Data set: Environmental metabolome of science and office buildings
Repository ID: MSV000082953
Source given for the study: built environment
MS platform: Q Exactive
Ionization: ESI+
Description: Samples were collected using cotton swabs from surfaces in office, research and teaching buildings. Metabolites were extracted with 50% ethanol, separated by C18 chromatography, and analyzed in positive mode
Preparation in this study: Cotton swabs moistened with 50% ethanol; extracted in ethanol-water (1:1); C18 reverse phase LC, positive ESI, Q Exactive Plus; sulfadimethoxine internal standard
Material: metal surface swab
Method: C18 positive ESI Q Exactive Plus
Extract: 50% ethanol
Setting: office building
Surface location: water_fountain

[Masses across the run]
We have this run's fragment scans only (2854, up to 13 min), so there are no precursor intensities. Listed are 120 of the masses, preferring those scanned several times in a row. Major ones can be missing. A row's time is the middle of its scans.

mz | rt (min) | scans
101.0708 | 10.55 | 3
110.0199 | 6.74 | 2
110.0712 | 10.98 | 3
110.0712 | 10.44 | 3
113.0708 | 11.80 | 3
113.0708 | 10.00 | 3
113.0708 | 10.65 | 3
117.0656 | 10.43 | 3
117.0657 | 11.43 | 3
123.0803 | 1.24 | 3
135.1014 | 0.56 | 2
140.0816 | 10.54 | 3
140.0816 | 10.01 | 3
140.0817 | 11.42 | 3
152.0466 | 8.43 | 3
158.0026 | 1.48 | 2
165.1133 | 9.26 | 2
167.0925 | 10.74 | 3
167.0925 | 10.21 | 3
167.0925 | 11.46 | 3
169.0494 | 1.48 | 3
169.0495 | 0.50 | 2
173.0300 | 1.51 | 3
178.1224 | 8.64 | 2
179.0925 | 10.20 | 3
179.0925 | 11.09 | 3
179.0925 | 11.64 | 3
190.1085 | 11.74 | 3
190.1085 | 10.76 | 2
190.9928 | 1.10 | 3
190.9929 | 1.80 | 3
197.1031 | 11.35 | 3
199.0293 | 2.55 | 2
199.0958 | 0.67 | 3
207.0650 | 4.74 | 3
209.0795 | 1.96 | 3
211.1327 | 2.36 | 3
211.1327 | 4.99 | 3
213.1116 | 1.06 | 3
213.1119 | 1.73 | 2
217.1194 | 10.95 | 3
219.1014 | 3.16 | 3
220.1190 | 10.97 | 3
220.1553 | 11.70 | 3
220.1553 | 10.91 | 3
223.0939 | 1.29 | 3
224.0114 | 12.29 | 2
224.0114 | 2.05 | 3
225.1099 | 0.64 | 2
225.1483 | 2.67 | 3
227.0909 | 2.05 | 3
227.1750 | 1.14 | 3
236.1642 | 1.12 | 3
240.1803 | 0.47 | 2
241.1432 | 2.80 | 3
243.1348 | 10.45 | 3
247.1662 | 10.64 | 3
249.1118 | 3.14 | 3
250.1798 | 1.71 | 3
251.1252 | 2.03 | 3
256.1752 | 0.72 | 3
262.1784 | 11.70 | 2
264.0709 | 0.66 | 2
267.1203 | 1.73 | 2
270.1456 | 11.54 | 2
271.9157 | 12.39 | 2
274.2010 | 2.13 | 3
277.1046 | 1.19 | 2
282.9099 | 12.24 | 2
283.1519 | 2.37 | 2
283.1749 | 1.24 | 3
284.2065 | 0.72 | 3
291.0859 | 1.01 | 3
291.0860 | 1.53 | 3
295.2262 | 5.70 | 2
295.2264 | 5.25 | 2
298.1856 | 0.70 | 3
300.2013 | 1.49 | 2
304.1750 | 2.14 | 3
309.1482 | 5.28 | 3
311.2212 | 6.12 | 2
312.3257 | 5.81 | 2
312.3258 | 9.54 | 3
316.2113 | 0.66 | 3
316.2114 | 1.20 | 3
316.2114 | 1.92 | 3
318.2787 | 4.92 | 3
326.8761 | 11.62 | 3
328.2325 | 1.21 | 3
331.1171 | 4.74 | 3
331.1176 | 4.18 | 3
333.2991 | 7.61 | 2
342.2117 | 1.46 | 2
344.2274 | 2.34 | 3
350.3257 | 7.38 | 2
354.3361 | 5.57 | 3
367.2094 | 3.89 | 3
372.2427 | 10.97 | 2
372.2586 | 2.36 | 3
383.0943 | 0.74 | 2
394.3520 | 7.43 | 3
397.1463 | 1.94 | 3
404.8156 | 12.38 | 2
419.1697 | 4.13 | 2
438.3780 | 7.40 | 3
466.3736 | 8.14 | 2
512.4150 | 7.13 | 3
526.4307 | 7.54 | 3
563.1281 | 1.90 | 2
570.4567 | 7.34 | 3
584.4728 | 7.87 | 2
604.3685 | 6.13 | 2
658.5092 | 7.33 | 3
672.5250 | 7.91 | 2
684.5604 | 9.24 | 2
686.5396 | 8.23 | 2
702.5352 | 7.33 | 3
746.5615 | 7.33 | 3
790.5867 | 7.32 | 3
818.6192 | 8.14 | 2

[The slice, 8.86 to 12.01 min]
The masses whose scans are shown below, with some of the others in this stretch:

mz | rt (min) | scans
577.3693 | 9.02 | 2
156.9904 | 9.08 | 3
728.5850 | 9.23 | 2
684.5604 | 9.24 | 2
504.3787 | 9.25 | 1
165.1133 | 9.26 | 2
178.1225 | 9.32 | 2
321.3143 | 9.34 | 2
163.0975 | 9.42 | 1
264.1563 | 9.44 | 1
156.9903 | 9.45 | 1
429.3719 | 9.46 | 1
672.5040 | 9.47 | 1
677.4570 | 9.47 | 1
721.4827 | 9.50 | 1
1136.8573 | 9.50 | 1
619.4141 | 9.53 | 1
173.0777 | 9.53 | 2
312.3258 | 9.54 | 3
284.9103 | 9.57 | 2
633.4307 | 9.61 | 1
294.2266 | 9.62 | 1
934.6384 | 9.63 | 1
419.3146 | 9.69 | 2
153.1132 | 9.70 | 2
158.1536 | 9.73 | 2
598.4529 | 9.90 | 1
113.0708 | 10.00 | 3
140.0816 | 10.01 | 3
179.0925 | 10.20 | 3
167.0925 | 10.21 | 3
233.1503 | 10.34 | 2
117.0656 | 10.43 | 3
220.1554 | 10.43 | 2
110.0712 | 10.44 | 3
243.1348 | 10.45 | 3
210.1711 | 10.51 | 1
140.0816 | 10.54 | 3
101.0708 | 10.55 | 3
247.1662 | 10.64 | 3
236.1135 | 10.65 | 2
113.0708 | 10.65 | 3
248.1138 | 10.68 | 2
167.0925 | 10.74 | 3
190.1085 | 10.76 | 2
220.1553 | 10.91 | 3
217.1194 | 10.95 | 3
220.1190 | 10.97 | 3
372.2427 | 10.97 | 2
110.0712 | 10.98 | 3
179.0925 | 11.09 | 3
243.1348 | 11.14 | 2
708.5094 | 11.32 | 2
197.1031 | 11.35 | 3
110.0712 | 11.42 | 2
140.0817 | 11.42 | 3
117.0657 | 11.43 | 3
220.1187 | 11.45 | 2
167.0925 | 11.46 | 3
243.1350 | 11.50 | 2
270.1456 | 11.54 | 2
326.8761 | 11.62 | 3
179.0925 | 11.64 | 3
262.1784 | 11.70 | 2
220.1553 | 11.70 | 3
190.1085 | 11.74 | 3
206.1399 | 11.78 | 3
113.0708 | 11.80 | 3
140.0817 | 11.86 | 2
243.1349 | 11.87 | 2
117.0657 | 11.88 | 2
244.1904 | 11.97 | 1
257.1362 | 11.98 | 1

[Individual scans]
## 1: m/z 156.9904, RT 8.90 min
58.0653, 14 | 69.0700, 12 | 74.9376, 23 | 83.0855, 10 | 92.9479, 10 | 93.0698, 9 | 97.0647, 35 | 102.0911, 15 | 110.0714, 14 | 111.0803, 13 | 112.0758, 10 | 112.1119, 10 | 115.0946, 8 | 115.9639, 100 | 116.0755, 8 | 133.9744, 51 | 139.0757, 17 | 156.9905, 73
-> Likely inorganic or metal-containing ion. This scan alone may not settle the call. (p = 0.78)

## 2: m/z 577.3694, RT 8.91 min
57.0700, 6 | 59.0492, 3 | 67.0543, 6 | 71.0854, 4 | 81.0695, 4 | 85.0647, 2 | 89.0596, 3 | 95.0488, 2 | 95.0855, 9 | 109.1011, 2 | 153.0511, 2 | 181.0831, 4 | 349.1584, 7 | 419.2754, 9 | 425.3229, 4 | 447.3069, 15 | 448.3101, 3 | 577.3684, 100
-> By mass alone: 109.1011 C8H13+, 95.0855 C7H11+, 95.0488 C6H7O+, 89.0596 C4H9O2+, 85.0647 C5H9O+, 81.0695 C6H9+, 71.0854 C5H11+, 67.0543 C5H7+, 59.0492 C3H7O+, 57.0700 C4H9+. No confident formula. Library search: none.

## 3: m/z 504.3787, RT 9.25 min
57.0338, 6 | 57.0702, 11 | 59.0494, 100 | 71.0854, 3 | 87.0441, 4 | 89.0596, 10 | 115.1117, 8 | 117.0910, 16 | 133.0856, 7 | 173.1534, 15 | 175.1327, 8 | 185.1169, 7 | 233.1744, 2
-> By mass alone: 173.1534 C10H21O2+, 133.0856 C6H13O3+, 117.0910 C6H13O2+, 115.1117 C7H15O+, 89.0596 C4H9O2+, 59.0494 C3H7O+, 57.0702 C4H9+, 57.0338 C3H5O+. No confident formula. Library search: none.

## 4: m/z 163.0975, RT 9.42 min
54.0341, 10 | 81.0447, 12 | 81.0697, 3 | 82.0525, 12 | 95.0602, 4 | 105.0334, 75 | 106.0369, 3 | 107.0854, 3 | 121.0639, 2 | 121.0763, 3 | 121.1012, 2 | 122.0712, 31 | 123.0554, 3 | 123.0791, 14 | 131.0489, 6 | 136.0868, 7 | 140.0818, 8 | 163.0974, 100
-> Composition C8H11N4+; not identified further.

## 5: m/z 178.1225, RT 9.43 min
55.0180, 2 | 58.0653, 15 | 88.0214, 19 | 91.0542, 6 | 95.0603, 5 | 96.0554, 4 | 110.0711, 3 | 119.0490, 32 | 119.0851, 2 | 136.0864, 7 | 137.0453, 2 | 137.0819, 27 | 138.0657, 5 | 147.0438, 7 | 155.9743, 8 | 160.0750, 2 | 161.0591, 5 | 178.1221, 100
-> Ion C11H16NO+, likely [M]+ of C11H16NO; structure open.

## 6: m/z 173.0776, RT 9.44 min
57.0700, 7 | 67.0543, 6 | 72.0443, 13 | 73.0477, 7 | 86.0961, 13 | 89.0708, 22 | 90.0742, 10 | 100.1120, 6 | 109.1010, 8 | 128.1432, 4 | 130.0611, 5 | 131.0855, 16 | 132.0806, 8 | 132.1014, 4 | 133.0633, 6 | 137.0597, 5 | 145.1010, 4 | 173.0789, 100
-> By mass alone: 57.0700 C4H9+. No confident formula. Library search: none.

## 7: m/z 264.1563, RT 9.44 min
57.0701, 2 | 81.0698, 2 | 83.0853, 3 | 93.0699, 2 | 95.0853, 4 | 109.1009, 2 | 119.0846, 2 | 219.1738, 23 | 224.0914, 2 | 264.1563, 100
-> Likely siloxane background ion. This scan alone may not settle the call. (p = 0.93)

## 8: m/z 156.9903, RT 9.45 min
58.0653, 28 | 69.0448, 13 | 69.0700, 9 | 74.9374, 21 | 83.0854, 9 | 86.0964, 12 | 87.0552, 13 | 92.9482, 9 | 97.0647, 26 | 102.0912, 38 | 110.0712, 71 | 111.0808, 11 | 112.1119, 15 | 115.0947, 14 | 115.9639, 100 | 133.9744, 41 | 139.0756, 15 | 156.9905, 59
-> No confident formula. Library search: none.

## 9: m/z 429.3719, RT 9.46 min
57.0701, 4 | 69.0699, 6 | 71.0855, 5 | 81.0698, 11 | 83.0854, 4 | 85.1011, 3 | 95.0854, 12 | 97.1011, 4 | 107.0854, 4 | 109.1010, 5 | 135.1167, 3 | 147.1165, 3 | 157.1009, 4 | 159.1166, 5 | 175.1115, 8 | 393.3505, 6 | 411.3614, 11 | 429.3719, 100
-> [M+H]+ of C29H48O2; a weak lead is CCC(CCC(C)C1CCC2C3C(=O)C=C4CC(O)CCC4(C)C3CCC12C)C(C)C or something close to it. (p = 0.50). Class: Steroids and steroid derivatives.
Peaks: 429.3719 C29H49O2+ precursor | 411.3614 C29H47O+ loss of H2O | 393.3505 C29H45+ loss of 2 H2O | 175.1115 C12H15O+ | 159.1166 C12H15+ | 157.1009 C12H13+ | 147.1165 C11H15+ | 135.1167 C10H15+ | 109.1010 C8H13+ | 107.0854 C8H11+ | 97.1011 C7H13+ | 95.0854 C7H11+ | 85.1011 C6H13+ | 83.0854 C6H11+ | 81.0698 C6H9+ | 71.0855 C5H11+ | 69.0699 C5H9+ | 57.0701 C4H9+
Candidates for C29H48O2 [M+H]+, with the chance of each: CCC(CCC(C)C1CCC2C3C(=O)C=C4CC(O)CCC4(C)C3CCC12C)C(C)C, p=12% | 6alpha-hydroxystigmast-4-en-3-one, CCC(CCC(C)C1CCC2C3CC(O)C4=CC(=O)CCC4(C)C3CCC12C)C(C)C, p=10% | CCC(CCC(C)C1CCC2C3C(C=O)=C4CC(O)CCC4(C)C3CCC12C)C(C)C, p=5% | not listed, p=73%

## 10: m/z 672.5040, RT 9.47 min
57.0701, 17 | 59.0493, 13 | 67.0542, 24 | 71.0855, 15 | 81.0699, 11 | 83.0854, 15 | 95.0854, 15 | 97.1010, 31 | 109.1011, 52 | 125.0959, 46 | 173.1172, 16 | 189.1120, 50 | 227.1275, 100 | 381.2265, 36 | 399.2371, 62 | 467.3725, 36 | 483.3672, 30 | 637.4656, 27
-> Best ion formula, uncertain: C37H70NO9+.
Peaks: 637.4656 C37H65O8+ loss of H2O + NH3 | 483.3672 C28H51O6+ loss of C9H19NO3 | 467.3725 C28H51O5+ | 399.2371 C21H35O7+ | 227.1275 C12H19O4+ | 189.1120 C9H17O4+ | 173.1172 C9H17O3+ | 125.0959 C8H13O+ | 109.1011 C8H13+ | 97.1010 C7H13+ | 95.0854 C7H11+ | 83.0854 C6H11+ | 81.0699 C6H9+ | 71.0855 C5H11+ | 67.0542 C5H7+ | 59.0493 C3H7O+ | 57.0701 C4H9+

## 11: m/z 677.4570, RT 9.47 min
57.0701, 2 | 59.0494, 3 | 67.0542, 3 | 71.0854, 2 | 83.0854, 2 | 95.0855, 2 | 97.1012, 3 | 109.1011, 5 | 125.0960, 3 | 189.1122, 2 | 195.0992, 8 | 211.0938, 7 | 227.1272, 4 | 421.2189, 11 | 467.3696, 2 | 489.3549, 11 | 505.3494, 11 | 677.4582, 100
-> Best ion formula, uncertain: C37H66NaO9+.
Peaks: 677.4582 C37H66NaO9+ precursor | 505.3494 C28H50NaO6+ loss of C9H16O3 | 489.3549 C28H50NaO5+ loss of C9H16O4 | 467.3696 C26H52NaO5+ | 421.2189 C21H34NaO7+ | 227.1272 C12H19O4+ | 211.0938 C9H16NaO4+ | 195.0992 C9H16NaO3+ | 189.1122 C9H17O4+ | 125.0960 C8H13O+ | 109.1011 C8H13+ | 97.1012 C7H13+ | 95.0855 C7H11+ | 83.0854 C6H11+ | 71.0854 C5H11+ | 67.0542 C5H7+ | 59.0494 C3H7O+ | 57.0701 C4H9+

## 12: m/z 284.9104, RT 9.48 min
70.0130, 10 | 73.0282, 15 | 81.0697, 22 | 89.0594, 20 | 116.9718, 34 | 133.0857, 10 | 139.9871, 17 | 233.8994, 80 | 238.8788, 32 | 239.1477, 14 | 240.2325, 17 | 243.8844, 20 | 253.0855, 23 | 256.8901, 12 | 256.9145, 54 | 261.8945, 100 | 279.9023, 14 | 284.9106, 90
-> Likely inorganic or metal-containing ion. (p = 0.80)

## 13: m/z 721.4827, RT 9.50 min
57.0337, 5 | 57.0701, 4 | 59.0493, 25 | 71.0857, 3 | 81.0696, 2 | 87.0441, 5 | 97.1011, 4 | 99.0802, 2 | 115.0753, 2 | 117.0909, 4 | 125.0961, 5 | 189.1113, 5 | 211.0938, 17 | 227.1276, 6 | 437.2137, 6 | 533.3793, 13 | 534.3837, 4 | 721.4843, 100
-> Best ion formula, uncertain: C39H70NaO10+.
Peaks: 721.4843 C39H70NaO10+ precursor | 533.3793 C30H54NaO6+ loss of C9H16O4 | 437.2137 C21H34NaO8+ | 227.1276 C12H19O4+ | 211.0938 C9H16NaO4+ | 189.1113 C9H17O4+ | 125.0961 C8H13O+ | 117.0909 C6H13O2+ | 115.0753 C6H11O2+ | 99.0802 C6H11O+ | 97.1011 C7H13+ | 87.0441 C4H7O2+ | 81.0696 C6H9+ | 71.0857 C5H11+ | 59.0493 C3H7O+ | 57.0701 C4H9+ | 57.0337 C3H5O+

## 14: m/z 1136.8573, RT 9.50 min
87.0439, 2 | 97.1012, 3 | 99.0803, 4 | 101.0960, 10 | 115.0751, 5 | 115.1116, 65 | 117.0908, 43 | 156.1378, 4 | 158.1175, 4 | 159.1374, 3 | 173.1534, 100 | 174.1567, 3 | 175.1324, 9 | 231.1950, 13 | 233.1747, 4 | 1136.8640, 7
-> By mass alone: 173.1534 C10H21O2+, 117.0908 C6H13O2+, 115.1116 C7H15O+, 101.0960 C6H13O+. No confident formula. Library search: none.

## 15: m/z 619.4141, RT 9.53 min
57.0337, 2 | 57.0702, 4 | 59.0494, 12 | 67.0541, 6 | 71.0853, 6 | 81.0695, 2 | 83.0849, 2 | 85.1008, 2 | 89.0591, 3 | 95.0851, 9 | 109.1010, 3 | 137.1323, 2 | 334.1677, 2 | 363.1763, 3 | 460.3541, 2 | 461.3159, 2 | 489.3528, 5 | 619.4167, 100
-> By mass alone: 137.1323 C10H17+, 109.1010 C8H13+, 95.0851 C7H11+, 89.0591 C4H9O2+, 85.1008 C6H13+, 83.0849 C6H11+, 81.0695 C6H9+, 71.0853 C5H11+, 67.0541 C5H7+, 59.0494 C3H7O+, 57.0702 C4H9+, 57.0337 C3H5O+. No confident formula. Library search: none.

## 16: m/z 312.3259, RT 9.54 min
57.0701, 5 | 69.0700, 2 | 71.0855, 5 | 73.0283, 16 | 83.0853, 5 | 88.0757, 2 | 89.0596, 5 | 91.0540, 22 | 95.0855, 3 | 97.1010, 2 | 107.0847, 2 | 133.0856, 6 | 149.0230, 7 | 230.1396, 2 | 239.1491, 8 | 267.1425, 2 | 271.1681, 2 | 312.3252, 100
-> Composition C20H42NO+; not identified further. Possibly formed in the source.

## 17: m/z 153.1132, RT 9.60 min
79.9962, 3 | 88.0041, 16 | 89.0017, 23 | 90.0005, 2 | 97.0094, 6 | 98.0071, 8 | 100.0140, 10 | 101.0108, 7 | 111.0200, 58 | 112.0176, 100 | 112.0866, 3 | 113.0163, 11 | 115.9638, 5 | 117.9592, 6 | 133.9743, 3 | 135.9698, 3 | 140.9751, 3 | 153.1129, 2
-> Composition C7H13N4+; not identified further. This scan alone may not settle the call. Some main peaks are unassigned, so the spectrum may be mixed.

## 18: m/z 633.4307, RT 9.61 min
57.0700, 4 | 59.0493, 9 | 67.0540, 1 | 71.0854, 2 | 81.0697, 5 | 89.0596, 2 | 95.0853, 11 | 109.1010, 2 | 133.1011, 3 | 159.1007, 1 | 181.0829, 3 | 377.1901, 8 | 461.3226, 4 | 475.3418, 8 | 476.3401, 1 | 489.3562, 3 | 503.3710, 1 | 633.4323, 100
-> Best ion formula, uncertain: C35H62NaO8+. This ion alone may not settle the call. (p = 0.54).
Peaks: 633.4323 C35H62NaO8+ precursor | 489.3562 C30H49O5+ | 475.3418 C29H47O5+ | 461.3226 C26H46NaO5+ loss of C9H16O3 | 181.0829 C8H14NaO3+ | 159.1007 C8H15O3+ | 133.1011 C10H13+ | 109.1010 C8H13+ | 95.0853 C7H11+ | 81.0697 C6H9+ | 71.0854 C5H11+ | 67.0540 C5H7+ | 59.0493 C3H7O+ | 57.0700 C4H9+

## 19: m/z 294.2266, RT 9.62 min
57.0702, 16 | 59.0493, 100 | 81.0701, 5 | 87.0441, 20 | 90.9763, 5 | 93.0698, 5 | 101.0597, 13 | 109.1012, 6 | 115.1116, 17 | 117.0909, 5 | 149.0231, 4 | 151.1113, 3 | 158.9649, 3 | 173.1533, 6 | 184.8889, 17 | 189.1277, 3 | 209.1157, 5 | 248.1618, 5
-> Best ion formula, uncertain: C14H32NO5+. (p = 0.82).
Peaks: 173.1533 C10H21O2+ loss of C4H11NO3 | 117.0909 C6H13O2+ loss of C8H19NO3 | 115.1116 C7H15O+ loss of C7H17NO4 | 109.1012 C8H13+ | 101.0597 C5H9O2+ | 93.0698 C7H9+ | 87.0441 C4H7O2+ | 81.0701 C6H9+ | 59.0493 C3H7O+ | 57.0702 C4H9+

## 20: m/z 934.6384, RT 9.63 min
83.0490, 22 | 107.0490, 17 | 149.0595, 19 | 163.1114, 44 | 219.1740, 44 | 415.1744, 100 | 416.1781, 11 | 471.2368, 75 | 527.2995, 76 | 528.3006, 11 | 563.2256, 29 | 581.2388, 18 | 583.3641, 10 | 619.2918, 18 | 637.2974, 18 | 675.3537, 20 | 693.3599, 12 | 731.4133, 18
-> Likely CC(C)(C)c1cc(CCC(=O)OCC(CO)(COC(=O)CCc2cc(C(C)(C)C)c(O)c(C(C)(C)C)c2)COC(=O)CCc2cc(C(C)(C)C)c(O)c(C(C)(C)C)c2)cc(C(C)(C)C)c1O (C56H84O10, [M+NH4]+). (p = 0.75).
Peaks: 581.2388 C32H37O10+ | 527.2995 C31H43O7+ | 471.2368 C27H35O7+ | 415.1744 C23H27O7+ | 219.1740 C15H23O+ from *Cc1cc(C(C)(C)C)c(O)c(C(C)(C)C)c1 | 163.1114 C11H15O+ | 149.0595 C9H9O2+ | 107.0490 C7H7O+ hydroxybenzyl | 83.0490 C5H7O+
Candidates for C56H84O10 [M+NH4]+, with the chance of each: CC(C)(C)c1cc(CCC(=O)OCC(CO)(COC(=O)CCc2cc(C(C)(C)C)c(O)c(C(C)(C)C)c2)COC(=O)CCc2cc(C(C)(C)C)c(O)c(C(C)(C)C)c2)cc(C(C)(C)C)c1O, p=75% | not listed, p=25%

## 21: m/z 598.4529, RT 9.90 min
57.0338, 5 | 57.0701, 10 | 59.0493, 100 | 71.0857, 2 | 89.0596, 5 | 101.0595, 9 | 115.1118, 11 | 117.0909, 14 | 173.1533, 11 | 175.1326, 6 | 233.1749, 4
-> By mass alone: 173.1533 C10H21O2+, 117.0909 C6H13O2+, 115.1118 C7H15O+, 101.0595 C5H9O2+, 59.0493 C3H7O+, 57.0701 C4H9+. Tentative formulas, best first: C30H64NO10+ 0.14. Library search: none.

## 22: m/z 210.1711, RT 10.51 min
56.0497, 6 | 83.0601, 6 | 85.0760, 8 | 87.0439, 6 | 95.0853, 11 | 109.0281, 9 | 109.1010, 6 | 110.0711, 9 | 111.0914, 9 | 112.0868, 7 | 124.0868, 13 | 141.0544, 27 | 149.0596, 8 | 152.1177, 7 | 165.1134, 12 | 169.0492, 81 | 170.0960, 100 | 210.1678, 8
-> Precursor loses C2H7N to 165.1134. By mass alone: 165.1134 C8H13N4+, 152.1177 C8H14N3+, 124.0868 C6H10N3+, 112.0868 C5H10N3+, 111.0914 C6H11N2+, 110.0711 C5H8N3+, 85.0760 C4H9N2+, 83.0601 C4H7N2+. No confident formula. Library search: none.

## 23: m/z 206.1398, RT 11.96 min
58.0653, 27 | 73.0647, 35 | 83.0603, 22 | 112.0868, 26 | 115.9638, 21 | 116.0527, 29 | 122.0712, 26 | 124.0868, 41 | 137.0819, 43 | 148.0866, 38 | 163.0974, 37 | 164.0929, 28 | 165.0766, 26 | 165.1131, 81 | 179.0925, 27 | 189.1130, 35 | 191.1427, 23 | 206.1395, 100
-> Best ion formula, uncertain: C10H16N5+. (p = 0.88).
Peaks: 206.1395 C10H16N5+ precursor | 189.1130 C10H13N4+ loss of NH3 | 165.1131 C8H13N4+ loss of C2H3N | 164.0929 C7H10N5+ loss of C3H6 | 163.0974 C8H11N4+ loss of C2H5N | 148.0866 C8H10N3+ loss of C2H6N2 | 137.0819 C6H9N4+ loss of C4H7N | 124.0868 C6H10N3+ loss of C4H6N2 | 122.0712 C6H8N3+ loss of C4H8N2 | 112.0868 C5H10N3+ loss of C5H6N2 | 83.0603 C4H7N2+ loss of C6H9N3 | 58.0653 C3H8N+ loss of C7H8N4

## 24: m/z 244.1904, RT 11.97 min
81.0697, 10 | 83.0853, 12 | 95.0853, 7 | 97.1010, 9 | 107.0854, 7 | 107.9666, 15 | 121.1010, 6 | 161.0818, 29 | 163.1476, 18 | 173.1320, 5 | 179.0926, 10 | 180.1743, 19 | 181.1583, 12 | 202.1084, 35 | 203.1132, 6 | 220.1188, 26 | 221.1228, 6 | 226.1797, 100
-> Ion C13H26NO3+, likely [M+H]+ of C13H25NO3; structure open. (p = 0.89).
Peaks: 226.1797 C13H24NO2+ loss of H2O | 181.1583 C12H21O+ loss of CH5NO2 | 180.1743 C12H22N+ loss of CH2O2 + H2O | 173.1320 C13H17+ | 163.1476 C12H19+ | 121.1010 C9H13+ | 107.0854 C8H11+ | 97.1010 C7H13+ loss of C6H13NO3 | 95.0853 C7H11+ loss of C6H15NO3 | 83.0853 C6H11+ loss of C7H15NO3 | 81.0697 C6H9+ loss of C7H17NO3
Candidates for C13H25NO3 [M+H]+, with the chance of each: 13-amino-13-oxotridecanoic acid, NC(=O)CCCCCCCCCCCC(=O)O (in silico), p=13% | 12-formamidododecanoic acid, O=CNCCCCCCCCCCCC(=O)O, p=3% | not listed, p=84%

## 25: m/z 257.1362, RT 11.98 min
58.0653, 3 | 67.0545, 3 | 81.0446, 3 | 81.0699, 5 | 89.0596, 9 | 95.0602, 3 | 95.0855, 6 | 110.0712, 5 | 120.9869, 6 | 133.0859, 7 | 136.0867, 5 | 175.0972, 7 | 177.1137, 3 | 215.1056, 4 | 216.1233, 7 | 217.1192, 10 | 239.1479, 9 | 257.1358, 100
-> By mass alone: 136.0867 C7H10N3+, 133.0859 C6H13O3+, 110.0712 C5H8N3+, 95.0855 C7H11+, 95.0602 C5H7N2+, 89.0596 C4H9O2+, 81.0699 C6H9+, 81.0446 C4H5N2+, 67.0545 C5H7+, 58.0653 C3H8N+. No confident formula. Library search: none.

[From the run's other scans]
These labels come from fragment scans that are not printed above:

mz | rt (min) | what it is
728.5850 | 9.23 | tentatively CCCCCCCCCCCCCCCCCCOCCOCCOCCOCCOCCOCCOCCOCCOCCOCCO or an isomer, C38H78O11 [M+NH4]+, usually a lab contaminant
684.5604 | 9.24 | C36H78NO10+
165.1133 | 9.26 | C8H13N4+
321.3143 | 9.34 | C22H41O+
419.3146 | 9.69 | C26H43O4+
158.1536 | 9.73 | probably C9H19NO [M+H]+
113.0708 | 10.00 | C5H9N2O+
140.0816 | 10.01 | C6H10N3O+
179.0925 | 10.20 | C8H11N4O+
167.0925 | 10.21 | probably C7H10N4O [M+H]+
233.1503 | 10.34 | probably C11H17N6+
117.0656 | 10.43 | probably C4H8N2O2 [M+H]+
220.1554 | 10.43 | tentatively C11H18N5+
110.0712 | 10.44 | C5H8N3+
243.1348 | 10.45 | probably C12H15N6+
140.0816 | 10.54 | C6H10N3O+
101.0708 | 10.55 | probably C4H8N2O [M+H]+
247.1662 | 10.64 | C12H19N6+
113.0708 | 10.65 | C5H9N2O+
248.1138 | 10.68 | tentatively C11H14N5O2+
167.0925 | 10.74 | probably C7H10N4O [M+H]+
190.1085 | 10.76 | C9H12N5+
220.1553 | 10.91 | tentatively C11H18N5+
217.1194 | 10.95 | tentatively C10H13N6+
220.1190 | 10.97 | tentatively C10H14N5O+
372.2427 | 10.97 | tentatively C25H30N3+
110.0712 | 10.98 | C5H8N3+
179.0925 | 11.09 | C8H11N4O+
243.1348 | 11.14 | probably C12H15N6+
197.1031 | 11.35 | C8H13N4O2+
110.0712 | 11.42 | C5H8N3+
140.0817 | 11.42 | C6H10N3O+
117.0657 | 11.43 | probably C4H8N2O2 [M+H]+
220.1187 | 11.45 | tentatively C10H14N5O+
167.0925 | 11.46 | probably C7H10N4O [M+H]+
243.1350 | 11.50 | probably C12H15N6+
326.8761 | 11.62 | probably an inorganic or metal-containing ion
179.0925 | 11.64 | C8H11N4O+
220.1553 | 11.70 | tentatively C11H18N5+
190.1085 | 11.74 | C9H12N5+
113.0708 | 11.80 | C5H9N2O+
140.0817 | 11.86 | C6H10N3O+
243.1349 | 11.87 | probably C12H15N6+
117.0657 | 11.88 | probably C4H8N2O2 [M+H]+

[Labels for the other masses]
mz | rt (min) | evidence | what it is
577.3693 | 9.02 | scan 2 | no label
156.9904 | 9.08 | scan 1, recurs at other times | probably an inorganic or metal-containing ion (perhaps background, or a peak's tail)
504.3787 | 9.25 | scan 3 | no label
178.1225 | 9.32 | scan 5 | probably C11H16NO [M]+
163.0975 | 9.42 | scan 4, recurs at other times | probably C8H11N4+ (perhaps background, or a peak's tail)
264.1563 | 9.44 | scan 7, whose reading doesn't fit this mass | no label
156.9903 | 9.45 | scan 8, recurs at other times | no label (perhaps background, or a peak's tail)
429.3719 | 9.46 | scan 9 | tentatively CCC(CCC(C)C1CCC2C3C(=O)C=C4CC(O)CCC4(C)C3CCC12C)C(C)C or an isomer, C29H48O2 [M+H]+
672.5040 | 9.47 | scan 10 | tentatively C37H70NO9+
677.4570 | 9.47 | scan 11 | tentatively C37H66NaO9+
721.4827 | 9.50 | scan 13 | tentatively C39H70NaO10+
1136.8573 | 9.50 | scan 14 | no label
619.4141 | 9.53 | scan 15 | no label
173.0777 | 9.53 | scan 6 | no label
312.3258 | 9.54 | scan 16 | probably C20H42NO+
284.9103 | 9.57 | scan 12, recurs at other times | probably an inorganic or metal-containing ion (perhaps background, or a peak's tail)
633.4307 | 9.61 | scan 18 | tentatively C35H62NaO8+
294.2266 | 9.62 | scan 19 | tentatively C14H32NO5+
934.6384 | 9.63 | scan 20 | likely CC(C)(C)c1cc(CCC(=O)OCC(CO)(COC(=O)CCc2cc(C(C)(C)C)c(O)c(C(C)(C)C)c2)COC(=O)CCc2cc(C(C)(C)C)c(O)c(C(C)(C)C)c2)cc(C(C)(C)C)c1O, C56H84O10 [M+NH4]+, usually a lab contaminant
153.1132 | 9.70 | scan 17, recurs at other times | probably C7H13N4+ (the spectrum may be mixed) (perhaps background, or a peak's tail)
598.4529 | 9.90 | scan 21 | no label
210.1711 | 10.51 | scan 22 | no label
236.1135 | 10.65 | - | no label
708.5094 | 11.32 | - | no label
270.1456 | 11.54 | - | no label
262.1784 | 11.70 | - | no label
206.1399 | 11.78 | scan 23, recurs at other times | tentatively C10H16N5+ (perhaps background, or a peak's tail)
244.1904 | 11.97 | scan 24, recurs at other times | probably C13H25NO3 [M+H]+ (perhaps background, or a peak's tail)
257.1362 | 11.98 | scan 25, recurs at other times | no label (perhaps background, or a peak's tail)